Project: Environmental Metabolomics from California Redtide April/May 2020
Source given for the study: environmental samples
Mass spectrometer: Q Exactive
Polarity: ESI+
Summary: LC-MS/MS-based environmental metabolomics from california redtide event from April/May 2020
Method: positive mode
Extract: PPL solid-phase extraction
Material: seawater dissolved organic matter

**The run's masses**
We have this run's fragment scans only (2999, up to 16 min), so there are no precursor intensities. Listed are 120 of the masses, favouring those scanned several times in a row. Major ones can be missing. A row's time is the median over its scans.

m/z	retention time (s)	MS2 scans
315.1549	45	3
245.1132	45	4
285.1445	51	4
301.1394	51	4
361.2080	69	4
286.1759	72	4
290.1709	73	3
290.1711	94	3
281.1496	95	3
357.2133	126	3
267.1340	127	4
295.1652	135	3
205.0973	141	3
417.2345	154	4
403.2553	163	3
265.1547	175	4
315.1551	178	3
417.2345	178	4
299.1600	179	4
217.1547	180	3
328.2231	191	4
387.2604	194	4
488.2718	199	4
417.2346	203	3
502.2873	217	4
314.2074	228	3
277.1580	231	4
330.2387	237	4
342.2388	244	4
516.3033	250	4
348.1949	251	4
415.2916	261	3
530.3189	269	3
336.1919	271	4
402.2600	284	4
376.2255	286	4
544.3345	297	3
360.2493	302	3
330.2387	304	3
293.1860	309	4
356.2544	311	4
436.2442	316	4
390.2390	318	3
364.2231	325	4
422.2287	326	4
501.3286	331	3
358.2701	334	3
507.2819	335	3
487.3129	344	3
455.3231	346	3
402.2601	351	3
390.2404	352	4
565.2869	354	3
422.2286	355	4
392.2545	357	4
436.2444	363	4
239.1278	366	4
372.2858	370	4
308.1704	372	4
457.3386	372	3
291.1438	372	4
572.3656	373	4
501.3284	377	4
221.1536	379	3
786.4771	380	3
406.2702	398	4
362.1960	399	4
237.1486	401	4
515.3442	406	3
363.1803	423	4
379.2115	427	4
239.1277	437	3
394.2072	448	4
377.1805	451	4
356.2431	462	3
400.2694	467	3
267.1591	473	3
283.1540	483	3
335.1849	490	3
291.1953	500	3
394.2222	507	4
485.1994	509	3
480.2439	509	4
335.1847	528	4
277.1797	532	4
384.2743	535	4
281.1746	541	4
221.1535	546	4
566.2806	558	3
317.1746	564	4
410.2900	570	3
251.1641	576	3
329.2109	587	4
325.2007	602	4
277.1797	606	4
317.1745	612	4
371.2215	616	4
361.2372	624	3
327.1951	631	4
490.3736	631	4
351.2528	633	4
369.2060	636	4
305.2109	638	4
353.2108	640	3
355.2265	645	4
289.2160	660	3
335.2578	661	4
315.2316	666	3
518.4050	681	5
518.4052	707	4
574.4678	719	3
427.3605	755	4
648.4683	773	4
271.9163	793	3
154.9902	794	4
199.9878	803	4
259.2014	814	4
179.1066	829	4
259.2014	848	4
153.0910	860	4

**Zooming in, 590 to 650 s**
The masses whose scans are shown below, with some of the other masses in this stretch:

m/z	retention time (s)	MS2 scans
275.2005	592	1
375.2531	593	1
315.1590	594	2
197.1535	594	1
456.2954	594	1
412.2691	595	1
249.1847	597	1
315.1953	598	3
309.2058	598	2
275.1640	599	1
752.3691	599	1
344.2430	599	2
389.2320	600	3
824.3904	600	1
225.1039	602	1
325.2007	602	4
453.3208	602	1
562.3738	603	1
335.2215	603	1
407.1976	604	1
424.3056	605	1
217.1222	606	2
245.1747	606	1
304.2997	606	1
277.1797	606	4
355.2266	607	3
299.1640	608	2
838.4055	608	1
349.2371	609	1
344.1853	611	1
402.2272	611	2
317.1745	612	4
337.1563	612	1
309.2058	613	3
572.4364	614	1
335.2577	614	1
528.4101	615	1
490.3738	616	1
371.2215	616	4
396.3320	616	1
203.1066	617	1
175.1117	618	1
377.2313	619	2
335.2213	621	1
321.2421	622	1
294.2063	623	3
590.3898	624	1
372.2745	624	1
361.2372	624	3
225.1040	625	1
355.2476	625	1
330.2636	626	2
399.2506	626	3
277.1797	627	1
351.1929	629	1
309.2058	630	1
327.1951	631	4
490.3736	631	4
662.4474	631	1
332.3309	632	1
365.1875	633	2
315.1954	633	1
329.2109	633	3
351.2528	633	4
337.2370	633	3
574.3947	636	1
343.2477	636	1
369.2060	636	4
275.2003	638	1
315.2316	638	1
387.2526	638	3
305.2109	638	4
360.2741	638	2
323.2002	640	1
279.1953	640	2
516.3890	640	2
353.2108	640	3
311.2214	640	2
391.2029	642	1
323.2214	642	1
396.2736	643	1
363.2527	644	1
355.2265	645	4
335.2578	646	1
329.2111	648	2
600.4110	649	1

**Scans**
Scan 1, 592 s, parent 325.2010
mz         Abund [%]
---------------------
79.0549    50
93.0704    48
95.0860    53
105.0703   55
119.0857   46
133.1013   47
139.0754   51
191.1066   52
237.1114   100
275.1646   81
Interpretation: Best ion formula, uncertain: C18H29O5+.
Peak formulas, by exact mass:
79.0549: C6H7+
93.0704: C7H9+
95.0860: C7H11+
105.0703: C8H9+
119.0857: C9H11+
133.1013: C10H13+ (C8H16O5 lost)
139.0754: C8H11O2+ (C10H18O3 lost)
191.1066: C12H15O2+ (C6H14O3 lost)
275.1646: C17H23O3+

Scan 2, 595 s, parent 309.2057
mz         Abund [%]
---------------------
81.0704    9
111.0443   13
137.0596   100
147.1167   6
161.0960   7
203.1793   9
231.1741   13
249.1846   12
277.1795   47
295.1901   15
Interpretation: C18H29O4+; most likely C18H28O4 as [M+H]+. No structure assigned.
Peak formulas, by exact mass:
81.0704: C6H9+
111.0443: C6H7O2+ (C12H22O2 lost)
137.0596: C8H9O2+ (C10H20O2 lost)
147.1167: C11H15+ (C7H14O4 lost)
161.0960: C11H13O+ (C7H16O3 lost)
203.1793: C15H23+ (C3H6O4 lost)
231.1741: C16H23O+ (C2H6O3 lost)
249.1846: C16H25O2+ (C2H4O2 lost)
277.1795: C17H25O3+ (CH4O lost)
295.1901: C17H27O4+ (CH2 lost)

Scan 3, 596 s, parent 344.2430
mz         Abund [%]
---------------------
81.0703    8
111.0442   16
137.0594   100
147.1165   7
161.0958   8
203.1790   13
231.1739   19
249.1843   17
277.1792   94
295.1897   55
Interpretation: C18H34NO5+; most likely C18H30O5 as [M+NH4]+. No structure assigned.
Candidates for C18H30O5 [M+NH4]+, with the chance of each:
11-(2-methoxy-3,4-dimethyl-5-oxofuran-2-yl)undecanoic acid, COC1(CCCCCCCCCCC(=O)O)OC(=O)C(C)=C1C, p=21%
COC(=O)CCCCCCCCCCC1(O)OC(=O)C(C)=C1C, p=5%
methyl 13-oxo-13-(2-oxooxolan-3-yl)tridecanoate, COC(=O)CCCCCCCCCCCC(=O)C1CCOC1=O, p=4%
not listed, p=70%
Peak formulas, by exact mass:
81.0703: C6H9+
111.0442: C6H7O2+
137.0594: C8H9O2+
147.1165: C11H15+
161.0958: C11H13O+
203.1790: C15H23+
231.1739: C16H23O+
249.1843: C16H25O2+

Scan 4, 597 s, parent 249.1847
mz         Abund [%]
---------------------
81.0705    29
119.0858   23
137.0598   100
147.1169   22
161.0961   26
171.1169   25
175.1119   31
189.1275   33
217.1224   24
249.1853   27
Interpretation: Ion formula C16H25O2+; adduct and structure open.
Peak formulas, by exact mass:
81.0705: C6H9+ (C10H16O2 lost)
119.0858: C9H11+ (C7H14O2 lost)
137.0598: C8H9O2+ (C8H16 lost)
147.1169: C11H15+ (C5H10O2 lost)
161.0961: C11H13O+ (C5H12O lost)
171.1169: C13H15+
175.1119: C12H15O+ (C4H10O lost)
189.1275: C13H17O+ (C3H8O lost)
249.1853: precursor

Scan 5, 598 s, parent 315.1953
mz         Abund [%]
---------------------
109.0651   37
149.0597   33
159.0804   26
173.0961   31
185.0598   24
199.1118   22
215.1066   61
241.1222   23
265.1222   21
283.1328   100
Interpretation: Ion formula C20H27O3+; adduct and structure open.
Peak formulas, by exact mass:
109.0651: C7H9O+
149.0597: C9H9O2+ (C11H18O lost)
159.0804: C11H11O+ (C9H16O2 lost)
173.0961: C12H13O+ (C8H14O2 lost)
185.0598: C12H9O2+ (C8H18O lost)
199.1118: C14H15O+ (C6H12O2 lost)
215.1066: C14H15O2+ (C6H12O lost)
241.1222: C16H17O2+ (C4H10O lost)

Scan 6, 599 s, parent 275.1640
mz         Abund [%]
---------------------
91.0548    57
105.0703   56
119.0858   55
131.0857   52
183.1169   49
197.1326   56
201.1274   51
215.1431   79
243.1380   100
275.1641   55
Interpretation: Ion formula C17H23O3+; adduct and structure open.
Peak formulas, by exact mass:
91.0548: C7H7+ (C10H16O3 lost)
105.0703: C8H9+ (C9H14O3 lost)
119.0858: C9H11+ (C8H12O3 lost)
131.0857: C10H11+ (C7H12O3 lost)
183.1169: C14H15+ (C3H8O3 lost)
197.1326: C15H17+ (C2H6O3 lost)
201.1274: C14H17O+ (C3H6O2 lost)
215.1431: C15H19O+ (C2H4O2 lost)
243.1380: C16H19O2+ (CH4O lost)
275.1641: precursor

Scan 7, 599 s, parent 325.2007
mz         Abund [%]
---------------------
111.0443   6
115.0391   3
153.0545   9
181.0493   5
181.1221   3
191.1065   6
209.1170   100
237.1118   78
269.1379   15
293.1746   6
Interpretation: C18H29O5+; most likely C18H28O5 as [M+H]+. No structure assigned.
Peak formulas, by exact mass:
111.0443: C6H7O2+
153.0545: C8H9O3+ (C10H20O2 lost)
181.0493: C9H9O4+ (C9H20O lost)
191.1065: C12H15O2+ (C6H14O3 lost)
209.1170: C12H17O3+ (C6H12O2 lost)
237.1118: C13H17O4+ (C5H12O lost)
269.1379: C14H21O5+ (C4H8 lost)
293.1746: C17H25O4+ (CH4O lost)

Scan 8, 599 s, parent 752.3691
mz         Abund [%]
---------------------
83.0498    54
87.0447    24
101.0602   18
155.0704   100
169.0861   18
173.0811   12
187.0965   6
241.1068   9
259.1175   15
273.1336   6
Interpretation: C34H58NO17+; most likely C34H54O17 as [M+NH4]+. No structure assigned. Class: Carboxylic acids and derivatives.
Candidates for C34H54O17 [M+NH4]+, with the chance of each:
CCOC(=O)CC(C)OC(=O)CC(C)OC(=O)CC(C)OC(=O)CC(C)OC(=O)CC(C)OC(=O)CC(C)OC(=O)CC(C)OC(=O)CC(C)O (in silico), p=10%
not listed, p=90%
Peak formulas, by exact mass:
83.0498: C5H7O+
87.0447: C4H7O2+
101.0602: C5H9O2+
155.0704: C8H11O3+
169.0861: C9H13O3+
173.0811: C8H13O4+
187.0965: C9H15O4+
241.1068: C12H17O5+
259.1175: C12H19O6+
273.1336: C13H21O6+

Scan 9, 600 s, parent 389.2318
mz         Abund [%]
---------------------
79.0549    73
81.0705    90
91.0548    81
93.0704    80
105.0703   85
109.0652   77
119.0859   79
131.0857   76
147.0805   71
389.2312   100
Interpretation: Ion formula C23H33O5+; adduct and structure open. Another ion of the same compound would help confirm this.
Peak formulas, by exact mass:
79.0549: C6H7+
81.0705: C6H9+
91.0548: C7H7+
93.0704: C7H9+
105.0703: C8H9+
109.0652: C7H9O+
119.0859: C9H11+
131.0857: C10H11+
147.0805: C10H11O+
389.2312: precursor

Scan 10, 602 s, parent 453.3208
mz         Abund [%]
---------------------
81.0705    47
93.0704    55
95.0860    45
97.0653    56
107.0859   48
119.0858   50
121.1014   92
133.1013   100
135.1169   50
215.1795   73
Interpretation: Best ion formula, uncertain: C26H45O6+.
Peak formulas, by exact mass:
81.0705: C6H9+
93.0704: C7H9+
95.0860: C7H11+
97.0653: C6H9O+
107.0859: C8H11+
119.0858: C9H11+
121.1014: C9H13+
133.1013: C10H13+
135.1169: C10H15+
215.1795: C16H23+

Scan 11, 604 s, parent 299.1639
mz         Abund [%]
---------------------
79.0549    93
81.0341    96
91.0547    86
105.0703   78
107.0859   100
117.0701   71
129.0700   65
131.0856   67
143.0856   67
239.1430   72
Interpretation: Ion formula C19H23O3+; adduct and structure open.
Peak formulas, by exact mass:
79.0549: C6H7+
81.0341: C5H5O+
91.0547: C7H7+
105.0703: C8H9+ (C11H14O3 lost)
107.0859: C8H11+ (C11H12O3 lost)
117.0701: C9H9+ (C10H14O3 lost)
129.0700: C10H9+ (C9H14O3 lost)
131.0856: C10H11+ (C9H12O3 lost)
143.0856: C11H11+ (C8H12O3 lost)
239.1430: C17H19O+ (C2H4O2 lost)

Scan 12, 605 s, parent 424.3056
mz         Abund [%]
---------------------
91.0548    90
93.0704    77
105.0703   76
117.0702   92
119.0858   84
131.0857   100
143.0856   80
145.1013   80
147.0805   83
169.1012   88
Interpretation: C24H42NO5+; most likely C24H38O5 as [M+NH4]+. No structure assigned.
Peak formulas, by exact mass:
91.0548: C7H7+
93.0704: C7H9+
105.0703: C8H9+
117.0702: C9H9+
119.0858: C9H11+
131.0857: C10H11+
143.0856: C11H11+
145.1013: C11H13+
147.0805: C10H11O+
169.1012: C13H13+

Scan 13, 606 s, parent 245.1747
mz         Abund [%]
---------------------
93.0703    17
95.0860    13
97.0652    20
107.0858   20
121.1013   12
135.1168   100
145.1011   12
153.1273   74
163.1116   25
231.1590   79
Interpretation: C13H25O4+; most likely C13H24O4 as [M+H]+. No structure assigned. Class: Fatty Acyls.
Candidates for C13H24O4 [M+H]+, with the chance of each:
Dimethyl undecanedioate, COC(=O)CCCCCCCCCC(=O)OC, p=14%
12-methoxy-12-oxododecanoic acid, COC(=O)CCCCCCCCCCC(=O)O, p=4%
not listed, p=82%
Peak formulas, by exact mass:
93.0703: C7H9+
95.0860: C7H11+ (C6H14O4 lost)
97.0652: C6H9O+ (C7H16O3 lost)
107.0858: C8H11+
121.1013: C9H13+
135.1168: C10H15+
145.1011: C11H13+
153.1273: C10H17O+ (C3H8O3 lost)
163.1116: C11H15O+
231.1590: C12H23O4+ (CH2 lost)

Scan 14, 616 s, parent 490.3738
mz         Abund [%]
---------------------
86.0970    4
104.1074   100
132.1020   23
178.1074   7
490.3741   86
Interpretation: [M+H]+ of C26H51NO7; probably LDGCC 16:0, CCCCCCCCCCCCCCCC(=O)OCC(O)COC(OCC[N+](C)(C)C)C(=O)[O-] or a near isomer.
Peak formulas, by exact mass:
86.0970: C5H12N+
104.1074: C5H14NO+
132.1020: C6H14NO2+
178.1074: C7H16NO4+
490.3741: precursor

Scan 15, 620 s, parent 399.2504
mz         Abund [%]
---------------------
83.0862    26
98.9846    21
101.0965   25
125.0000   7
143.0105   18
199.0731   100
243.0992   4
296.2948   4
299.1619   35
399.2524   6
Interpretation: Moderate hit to Tri(butoxyethyl)phosphate, CCCCOCCOP(=O)(OCCOCCCC)OCCOCCCC; C18H39O7P as [M+H]+. The formula is firmer than the structure. Class: Organic acids and derivatives / Organic phosphoric acids and derivatives.
Peak formulas, by exact mass:
83.0862: C6H11+
98.9846: H4O4P+
101.0965: C6H13O+
125.0000: C2H6O4P+
143.0105: C2H8O5P+
199.0731: C6H16O5P+
243.0992: C8H20O6P+ (C10H20O lost)
299.1619: C12H28O6P+ (C6H12O lost)
399.2524: precursor

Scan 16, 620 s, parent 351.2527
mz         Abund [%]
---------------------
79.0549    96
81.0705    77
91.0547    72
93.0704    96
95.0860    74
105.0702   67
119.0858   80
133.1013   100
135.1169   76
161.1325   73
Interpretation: C21H35O4+; most likely C21H34O4 as [M+H]+. No structure assigned.
Peak formulas, by exact mass:
79.0549: C6H7+
81.0705: C6H9+
91.0547: C7H7+
93.0704: C7H9+
95.0860: C7H11+
105.0702: C8H9+
119.0858: C9H11+
133.1013: C10H13+
135.1169: C10H15+
161.1325: C12H17+ (C9H18O4 lost)

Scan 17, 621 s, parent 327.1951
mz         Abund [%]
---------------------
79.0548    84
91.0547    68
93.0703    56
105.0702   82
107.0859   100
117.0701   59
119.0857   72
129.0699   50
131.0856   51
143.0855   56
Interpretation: Ion formula C21H27O3+; adduct and structure open.
Peak formulas, by exact mass:
79.0548: C6H7+
91.0547: C7H7+
93.0703: C7H9+
105.0702: C8H9+
107.0859: C8H11+
117.0701: C9H9+
119.0857: C9H11+
129.0699: C10H9+ (C11H18O3 lost)
131.0856: C10H11+ (C11H16O3 lost)
143.0855: C11H11+ (C10H16O3 lost)

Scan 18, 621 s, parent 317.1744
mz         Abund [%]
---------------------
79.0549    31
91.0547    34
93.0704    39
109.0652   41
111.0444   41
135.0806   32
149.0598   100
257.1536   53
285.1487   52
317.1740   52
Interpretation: Ion formula C19H25O4+; adduct and structure open.
Peak formulas, by exact mass:
79.0549: C6H7+
91.0547: C7H7+
93.0704: C7H9+
109.0652: C7H9O+
111.0444: C6H7O2+
135.0806: C9H11O+ (C10H14O3 lost)
149.0598: C9H9O2+ (C10H16O2 lost)
257.1536: C17H21O2+ (C2H4O2 lost)
285.1487: C18H21O3+ (CH4O lost)
317.1740: precursor

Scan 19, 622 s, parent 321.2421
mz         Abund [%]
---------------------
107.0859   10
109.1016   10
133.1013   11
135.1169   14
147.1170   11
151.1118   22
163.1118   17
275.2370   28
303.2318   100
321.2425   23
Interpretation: C20H33O3+; most likely C20H32O3 as [M+H]+. No structure assigned.
Candidates for C20H32O3 [M+H]+, with the chance of each:
12,15-Epoxy-13,14-dimethyloctadeca-12,14,16-trienoic acid, CC=Cc1oc(CCCCCCCCCCC(=O)O)c(C)c1C, p=35%
6-Oxocativic acid, CC1=CC(=O)C2C(C)(C)CCCC2(C)C1CCC(C)CC(=O)O, p=6%
not listed, p=59%
Peak formulas, by exact mass:
107.0859: C8H11+
109.1016: C8H13+
133.1013: C10H13+ (C10H20O3 lost)
135.1169: C10H15+ (C10H18O3 lost)
147.1170: C11H15+ (C9H18O3 lost)
151.1118: C10H15O+ (C10H18O2 lost)
163.1118: C11H15O+ (C9H18O2 lost)
275.2370: C19H31O+ (CH2O2 lost)
303.2318: C20H31O2+ (H2O lost)
321.2425: precursor

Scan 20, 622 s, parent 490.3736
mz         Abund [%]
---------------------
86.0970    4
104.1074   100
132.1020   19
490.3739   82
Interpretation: [M+H]+ of C26H51NO7; probably LDGCC 16:0, CCCCCCCCCCCCCCCC(=O)OCC(O)COC(OCC[N+](C)(C)C)C(=O)[O-] or a near isomer.
Peak formulas, by exact mass:
104.1074: C5H14NO+
132.1020: C6H14NO2+
490.3739: precursor

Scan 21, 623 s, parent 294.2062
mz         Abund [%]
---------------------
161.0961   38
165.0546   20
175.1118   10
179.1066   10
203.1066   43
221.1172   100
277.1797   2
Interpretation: Ion formula C17H28NO3+; adduct and structure open. Class: Benzene and substituted derivatives.
Peak formulas, by exact mass:
161.0961: C11H13O+ (C6H15NO2 lost)
165.0546: C9H9O3+ (C8H19N lost)
175.1118: C12H15O+ (C5H13NO2 lost)
179.1066: C11H15O2+ (C6H13NO lost)
221.1172: C13H17O3+ (C4H11N lost)

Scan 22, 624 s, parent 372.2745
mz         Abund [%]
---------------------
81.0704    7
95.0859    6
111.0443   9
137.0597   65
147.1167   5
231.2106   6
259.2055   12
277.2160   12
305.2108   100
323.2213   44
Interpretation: Ion formula C20H38NO5+; adduct and structure open.
Peak formulas, by exact mass:
81.0704: C6H9+
95.0859: C7H11+
111.0443: C6H7O2+
137.0597: C8H9O2+
147.1167: C11H15+
231.2106: C17H27+
259.2055: C18H27O+
277.2160: C18H29O2+
305.2108: C19H29O3+
323.2213: C19H31O4+

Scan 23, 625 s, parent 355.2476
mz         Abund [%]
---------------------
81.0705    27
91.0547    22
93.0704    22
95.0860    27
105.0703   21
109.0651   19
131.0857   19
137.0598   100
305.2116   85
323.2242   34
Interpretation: C20H35O5+; most likely C20H34O5 as [M+H]+. No structure assigned.
Peak formulas, by exact mass:
81.0705: C6H9+
91.0547: C7H7+
93.0704: C7H9+
95.0860: C7H11+
105.0703: C8H9+
109.0651: C7H9O+
131.0857: C10H11+
137.0598: C8H9O2+
305.2116: C19H29O3+

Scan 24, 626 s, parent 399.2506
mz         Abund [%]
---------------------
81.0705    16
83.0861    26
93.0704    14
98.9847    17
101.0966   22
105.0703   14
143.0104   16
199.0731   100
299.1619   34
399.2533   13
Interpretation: [M+H]+ of C18H39O7P, probably Tri(butoxyethyl)phosphate, CCCCOCCOP(=O)(OCCOCCCC)OCCOCCCC. Class: Organic phosphoric acids and derivatives.
Candidates for C18H39O7P [M+H]+, with the chance of each:
Tri(butoxyethyl)phosphate, CCCCOCCOP(=O)(OCCOCCCC)OCCOCCCC, p=77%
tris(6-hydroxyhexyl) phosphate, O=P(OCCCCCCO)(OCCCCCCO)OCCCCCCO, p=6%
tris[2-(2-methylpropoxy)ethyl] phosphate, CC(C)COCCOP(=O)(OCCOCC(C)C)OCCOCC(C)C, p=3%
not listed, p=14%
Peak formulas, by exact mass:
81.0705: C6H9+
83.0861: C6H11+
93.0704: C7H9+
98.9847: H4O4P+
101.0966: C6H13O+ (piece *CCOCCCC)
105.0703: C8H9+
143.0104: C2H8O5P+
199.0731: C6H16O5P+
299.1619: C12H28O6P+ (piece *OP(=O)(OCCOCCCC)OCCOCCCC)
399.2533: precursor

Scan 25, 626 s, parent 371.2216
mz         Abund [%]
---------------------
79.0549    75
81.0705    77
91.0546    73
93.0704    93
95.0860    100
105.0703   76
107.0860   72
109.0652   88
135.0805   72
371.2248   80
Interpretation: Small ions: 135.0805 C9H11O+, 109.0652 C7H9O+, 107.0860 C8H11+, 105.0703 C8H9+, 95.0860 C7H11+, 93.0704 C7H9+, 91.0546 C7H7+, 81.0705 C6H9+. Commonly read as 91.0546 (benzyl or tropylium), though other structures fit. No formula scored well. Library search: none.

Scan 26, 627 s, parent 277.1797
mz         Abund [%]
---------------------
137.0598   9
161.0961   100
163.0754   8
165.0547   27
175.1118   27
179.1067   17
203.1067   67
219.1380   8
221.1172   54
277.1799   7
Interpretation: Ion formula C17H25O3+; adduct and structure open.
Peak formulas, by exact mass:
137.0598: C8H9O2+ (C9H16O lost)
161.0961: C11H13O+ (C6H12O2 lost)
163.0754: C10H11O2+ (C7H14O lost)
165.0547: C9H9O3+ (C8H16 lost)
175.1118: C12H15O+ (C5H10O2 lost)
179.1067: C11H15O2+ (C6H10O lost)
203.1067: C13H15O2+ (C4H10O lost)
219.1380: C14H19O2+ (C3H6O lost)
221.1172: C13H17O3+ (C4H8 lost)
277.1799: precursor

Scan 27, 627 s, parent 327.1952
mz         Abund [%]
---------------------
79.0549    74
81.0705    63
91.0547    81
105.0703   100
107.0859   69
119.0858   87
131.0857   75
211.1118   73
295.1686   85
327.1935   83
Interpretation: Losses from the precursor: CH4O to 295.1686. Small ions: 131.0857 C10H11+, 119.0858 C9H11+, 107.0859 C8H11+, 105.0703 C8H9+, 91.0547 C7H7+, 81.0705 C6H9+, 79.0549 C6H7+. Commonly read as 91.0547 (benzyl or tropylium), though other structures fit. No formula scored well. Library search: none.

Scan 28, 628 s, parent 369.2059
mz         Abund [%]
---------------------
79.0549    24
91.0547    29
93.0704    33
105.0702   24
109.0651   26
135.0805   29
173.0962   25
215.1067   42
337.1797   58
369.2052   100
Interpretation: Ion formula C23H29O4+; adduct and structure open.
Peak formulas, by exact mass:
79.0549: C6H7+
91.0547: C7H7+
93.0704: C7H9+
105.0702: C8H9+
109.0651: C7H9O+
135.0805: C9H11O+
173.0962: C12H13O+ (C11H16O3 lost)
215.1067: C14H15O2+ (C9H14O2 lost)
337.1797: C22H25O3+ (CH4O lost)
369.2052: precursor

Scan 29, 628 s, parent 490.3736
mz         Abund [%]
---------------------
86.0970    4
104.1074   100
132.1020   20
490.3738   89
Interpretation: [M+H]+ of C26H51NO7; probably LDGCC 16:0, CCCCCCCCCCCCCCCC(=O)OCC(O)COC(OCC[N+](C)(C)C)C(=O)[O-] or a near isomer.
Peak formulas, by exact mass:
104.1074: C5H14NO+
132.1020: C6H14NO2+
490.3738: precursor

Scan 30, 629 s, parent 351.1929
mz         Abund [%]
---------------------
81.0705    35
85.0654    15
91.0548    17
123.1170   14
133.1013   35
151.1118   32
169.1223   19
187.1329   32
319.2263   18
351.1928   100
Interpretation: Ion formula C21H28NaO3+; adduct and structure open. Another ion of the same compound would help confirm this.
Peak formulas, by exact mass:
81.0705: C6H9+
85.0654: C5H9O+
91.0548: C7H7+
123.1170: C9H15+
133.1013: C10H13+
151.1118: C10H15O+
169.1223: C10H17O2+ (C11H11NaO lost)
187.1329: C10H19O3+ (C11H9Na lost)
351.1928: precursor

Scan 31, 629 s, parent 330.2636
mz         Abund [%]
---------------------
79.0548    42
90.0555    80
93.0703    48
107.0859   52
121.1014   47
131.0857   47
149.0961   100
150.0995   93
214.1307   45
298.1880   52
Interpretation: C18H36NO4+; most likely C18H35NO4 as [M+H]+. No structure assigned.
Peak formulas, by exact mass:
79.0548: C6H7+
90.0555: C3H8NO2+
93.0703: C7H9+
107.0859: C8H11+
121.1014: C9H13+
131.0857: C10H11+
149.0961: C10H13O+

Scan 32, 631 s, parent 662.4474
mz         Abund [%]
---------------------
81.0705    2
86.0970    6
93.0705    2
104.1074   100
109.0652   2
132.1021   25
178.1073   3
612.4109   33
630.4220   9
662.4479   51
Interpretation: Formula candidates: C34H64NO11+, score 0.79. Assuming C34H64NO11+: fragments: 630.4220 C33H60NO10+, 612.4109 C33H58NO9+. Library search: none.

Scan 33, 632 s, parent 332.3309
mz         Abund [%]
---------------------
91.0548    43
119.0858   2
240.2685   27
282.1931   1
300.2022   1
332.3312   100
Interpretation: Ion formula C23H42N+; adduct and structure open. Class: Benzene and substituted derivatives.
Peak formulas, by exact mass:
91.0548: C7H7+
119.0858: C9H11+
240.2685: C16H34N+ (C7H8 lost)
332.3312: precursor

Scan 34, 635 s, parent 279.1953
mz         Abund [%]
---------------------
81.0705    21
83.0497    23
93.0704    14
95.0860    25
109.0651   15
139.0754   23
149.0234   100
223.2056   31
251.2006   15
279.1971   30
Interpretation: Ion formula C17H27O3+; adduct and structure open.
Peak formulas, by exact mass:
81.0705: C6H9+ (C11H18O3 lost)
83.0497: C5H7O+ (C12H20O2 lost)
93.0704: C7H9+ (C10H18O3 lost)
95.0860: C7H11+ (C10H16O3 lost)
109.0651: C7H9O+ (C10H18O2 lost)
139.0754: C8H11O2+ (C9H16O lost)
223.2056: C15H27O+ (C2O2 lost)
251.2006: C16H27O2+ (CO lost)
279.1971: precursor

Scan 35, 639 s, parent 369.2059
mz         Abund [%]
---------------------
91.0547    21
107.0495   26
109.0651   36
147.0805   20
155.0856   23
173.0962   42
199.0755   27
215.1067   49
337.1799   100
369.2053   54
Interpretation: Ion formula C23H29O4+; adduct and structure open.
Peak formulas, by exact mass:
91.0547: C7H7+
107.0495: C7H7O+
109.0651: C7H9O+
147.0805: C10H11O+
155.0856: C12H11+
173.0962: C12H13O+ (C11H16O3 lost)
199.0755: C13H11O2+ (C10H18O2 lost)
215.1067: C14H15O2+ (C9H14O2 lost)
337.1799: C22H25O3+ (CH4O lost)
369.2053: precursor

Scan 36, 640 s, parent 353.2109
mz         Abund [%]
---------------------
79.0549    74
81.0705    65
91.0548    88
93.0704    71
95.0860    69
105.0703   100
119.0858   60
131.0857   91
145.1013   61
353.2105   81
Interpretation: Ion formula C23H29O3+; adduct and structure open.
Peak formulas, by exact mass:
79.0549: C6H7+
81.0705: C6H9+
91.0548: C7H7+
93.0704: C7H9+
95.0860: C7H11+
105.0703: C8H9+
119.0858: C9H11+
131.0857: C10H11+
145.1013: C11H13+
353.2105: precursor

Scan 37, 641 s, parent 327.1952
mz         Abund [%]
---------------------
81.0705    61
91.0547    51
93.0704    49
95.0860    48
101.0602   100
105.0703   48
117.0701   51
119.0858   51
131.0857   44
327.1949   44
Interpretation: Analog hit: Exemestane | C=C1CC2C(CCC3(C)C(=O)CCC23)C2(C)C=CC(=O)C=C12 | [M+H]+ | delta +30.0106 | +CH2O. 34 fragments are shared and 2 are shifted. So [M+H]+ of C21H26O3. The scaffold is a hypothesis.
Peak formulas, by exact mass:
81.0705: C6H9+
91.0547: C7H7+
93.0704: C7H9+
95.0860: C7H11+
105.0703: C8H9+
117.0701: C9H9+
119.0858: C9H11+
131.0857: C10H11+ (C11H16O3 lost)
327.1949: precursor

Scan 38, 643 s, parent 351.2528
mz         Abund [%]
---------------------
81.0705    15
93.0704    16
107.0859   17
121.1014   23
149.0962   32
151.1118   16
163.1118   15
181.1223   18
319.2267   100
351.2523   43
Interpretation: C21H35O4+; most likely C21H34O4 as [M+H]+. No structure assigned.
Peak formulas, by exact mass:
81.0705: C6H9+
93.0704: C7H9+
107.0859: C8H11+
121.1014: C9H13+
149.0962: C10H13O+
151.1118: C10H15O+
163.1118: C11H15O+ (C10H20O3 lost)
181.1223: C11H17O2+ (C10H18O2 lost)
319.2267: C20H31O3+ (CH4O lost)
351.2523: precursor

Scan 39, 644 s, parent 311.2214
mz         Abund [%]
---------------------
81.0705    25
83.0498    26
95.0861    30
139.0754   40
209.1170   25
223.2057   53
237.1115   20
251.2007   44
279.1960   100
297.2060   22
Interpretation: Ion formula C18H31O4+; adduct and structure open.
Peak formulas, by exact mass:
81.0705: C6H9+
83.0498: C5H7O+
95.0861: C7H11+
139.0754: C8H11O2+ (C10H20O2 lost)
209.1170: C12H17O3+ (C6H14O lost)
223.2057: C15H27O+ (C3H4O3 lost)
251.2007: C16H27O2+ (C2H4O2 lost)
279.1960: C17H27O3+ (CH4O lost)
297.2060: C17H29O4+ (CH2 lost)

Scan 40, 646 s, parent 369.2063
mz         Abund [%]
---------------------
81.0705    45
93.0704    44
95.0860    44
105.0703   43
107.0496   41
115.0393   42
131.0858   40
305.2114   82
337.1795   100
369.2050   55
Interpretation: Ion formula C23H29O4+; adduct and structure open.
Peak formulas, by exact mass:
81.0705: C6H9+
93.0704: C7H9+
95.0860: C7H11+
105.0703: C8H9+
107.0496: C7H7O+
115.0393: C5H7O3+
131.0858: C10H11+
337.1795: C22H25O3+ (CH4O lost)
369.2050: precursor

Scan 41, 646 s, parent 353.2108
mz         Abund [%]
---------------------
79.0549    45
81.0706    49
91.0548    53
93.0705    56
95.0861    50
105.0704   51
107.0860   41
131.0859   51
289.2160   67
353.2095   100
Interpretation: Formula C20H29FO4 ([M+H]+), rings plus double bonds: 6. No structure assigned.
Peak formulas, by exact mass:
81.0706: C6H9+
95.0861: C7H11+
289.2160: C19H29O2+ (CHFO2 lost)
353.2095: precursor

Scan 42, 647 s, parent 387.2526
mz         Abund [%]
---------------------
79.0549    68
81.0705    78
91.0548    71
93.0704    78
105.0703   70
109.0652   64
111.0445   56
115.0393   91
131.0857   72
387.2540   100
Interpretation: Ion formula C24H35O4+; adduct and structure open.
Peak formulas, by exact mass:
79.0549: C6H7+
81.0705: C6H9+
91.0548: C7H7+
93.0704: C7H9+
105.0703: C8H9+
109.0652: C7H9O+
111.0445: C6H7O2+
115.0393: C5H7O3+
131.0857: C10H11+
387.2540: precursor

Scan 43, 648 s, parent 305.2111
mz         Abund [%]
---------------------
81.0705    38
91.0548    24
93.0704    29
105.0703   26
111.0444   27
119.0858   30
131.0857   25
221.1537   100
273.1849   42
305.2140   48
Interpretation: Ion formula C19H29O3+; adduct and structure open.
Peak formulas, by exact mass:
81.0705: C6H9+
91.0548: C7H7+
93.0704: C7H9+
105.0703: C8H9+
111.0444: C6H7O2+ (C13H22O lost)
119.0858: C9H11+ (C10H18O3 lost)
131.0857: C10H11+ (C9H18O3 lost)
221.1537: C14H21O2+ (C5H8O lost)
273.1849: C18H25O2+ (CH4O lost)
305.2140: precursor

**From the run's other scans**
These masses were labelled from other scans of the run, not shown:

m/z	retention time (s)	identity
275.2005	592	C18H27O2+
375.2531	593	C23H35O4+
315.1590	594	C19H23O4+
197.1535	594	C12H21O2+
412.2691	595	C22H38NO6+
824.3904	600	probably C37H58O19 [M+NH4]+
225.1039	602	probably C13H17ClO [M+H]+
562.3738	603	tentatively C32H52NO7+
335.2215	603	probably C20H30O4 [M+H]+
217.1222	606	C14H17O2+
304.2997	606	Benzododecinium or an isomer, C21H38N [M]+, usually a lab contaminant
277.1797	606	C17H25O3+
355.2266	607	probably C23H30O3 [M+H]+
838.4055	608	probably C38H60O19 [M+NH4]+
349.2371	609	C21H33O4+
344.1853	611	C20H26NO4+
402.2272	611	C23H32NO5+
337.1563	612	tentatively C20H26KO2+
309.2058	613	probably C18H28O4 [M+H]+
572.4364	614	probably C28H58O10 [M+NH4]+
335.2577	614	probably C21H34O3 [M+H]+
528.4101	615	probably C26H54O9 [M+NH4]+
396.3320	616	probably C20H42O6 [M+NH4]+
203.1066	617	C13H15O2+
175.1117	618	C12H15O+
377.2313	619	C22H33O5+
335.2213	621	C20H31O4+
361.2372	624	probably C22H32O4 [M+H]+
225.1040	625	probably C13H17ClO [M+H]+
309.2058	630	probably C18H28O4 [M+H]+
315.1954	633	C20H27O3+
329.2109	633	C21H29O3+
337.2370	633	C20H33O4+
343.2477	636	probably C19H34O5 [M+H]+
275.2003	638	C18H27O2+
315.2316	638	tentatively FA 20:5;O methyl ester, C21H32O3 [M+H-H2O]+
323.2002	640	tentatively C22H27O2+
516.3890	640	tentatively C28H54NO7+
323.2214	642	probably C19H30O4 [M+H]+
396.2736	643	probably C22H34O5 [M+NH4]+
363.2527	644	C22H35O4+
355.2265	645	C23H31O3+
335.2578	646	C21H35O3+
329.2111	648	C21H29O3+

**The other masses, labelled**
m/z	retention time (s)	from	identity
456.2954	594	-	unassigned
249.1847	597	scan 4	C16H25O2+
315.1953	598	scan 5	C20H27O3+
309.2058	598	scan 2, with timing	probably [M+H-H2O]+ of the molecule that gives 344.2430 (C18H30O5)
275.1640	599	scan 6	C17H23O3+
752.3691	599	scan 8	probably C34H54O17 [M+NH4]+
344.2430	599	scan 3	probably C18H30O5 [M+NH4]+
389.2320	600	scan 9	probably C23H33O5+
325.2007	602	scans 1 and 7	probably C18H28O5 [M+H]+
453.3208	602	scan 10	tentatively C26H45O6+
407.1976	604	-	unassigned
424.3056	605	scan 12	probably C24H38O5 [M+NH4]+
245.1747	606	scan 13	probably C13H24O4 [M+H]+
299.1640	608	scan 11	C19H23O3+
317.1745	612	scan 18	C19H25O4+
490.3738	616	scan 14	likely LDGCC 16:0 or an isomer, C26H51NO7 [M+H]+
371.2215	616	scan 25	unassigned
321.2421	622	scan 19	probably C20H32O3 [M+H]+
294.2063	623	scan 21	C17H28NO3+
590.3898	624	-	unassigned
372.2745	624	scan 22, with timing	probably [M+NH4]+ of the molecule that gives 355.2476 (C20H34O5)
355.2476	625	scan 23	probably C20H34O5 [M+H]+
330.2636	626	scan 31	probably C18H35NO4 [M+H]+
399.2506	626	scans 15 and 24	likely Tri(butoxyethyl)phosphate, C18H39O7P [M+H]+, usually a lab contaminant
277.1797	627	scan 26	C17H25O3+
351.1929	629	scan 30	probably C21H28NaO3+
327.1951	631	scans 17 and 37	probably C21H26O3 [M+H]+
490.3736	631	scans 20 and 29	likely LDGCC 16:0 or an isomer, C26H51NO7 [M+H]+
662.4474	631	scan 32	unassigned
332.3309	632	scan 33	C23H42N+
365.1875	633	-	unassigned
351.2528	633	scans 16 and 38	probably C21H34O4 [M+H]+
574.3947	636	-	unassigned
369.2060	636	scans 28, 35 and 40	C23H29O4+
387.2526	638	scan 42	C24H35O4+
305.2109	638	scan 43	C19H29O3+
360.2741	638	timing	probably [M+NH4]+ of the molecule that gives 343.2477 (C19H34O5)
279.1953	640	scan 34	C17H27O3+
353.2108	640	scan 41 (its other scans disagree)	probably C20H29FO4 [M+H]+
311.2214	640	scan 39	C18H31O4+
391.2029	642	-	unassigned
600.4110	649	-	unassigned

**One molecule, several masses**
- At 599 s, 2 masses probably come from one molecule, C18H30O5: 344.2430 [M+NH4]+ and 309.2058 [M+H-H2O]+.
- At 625 s, 2 masses probably come from one molecule, C20H34O5: 355.2476 [M+H]+ and 372.2745 [M+NH4]+.
- At 636 s, 2 masses probably come from one molecule, C19H34O5: 343.2477 [M+H]+ and 360.2741 [M+NH4]+.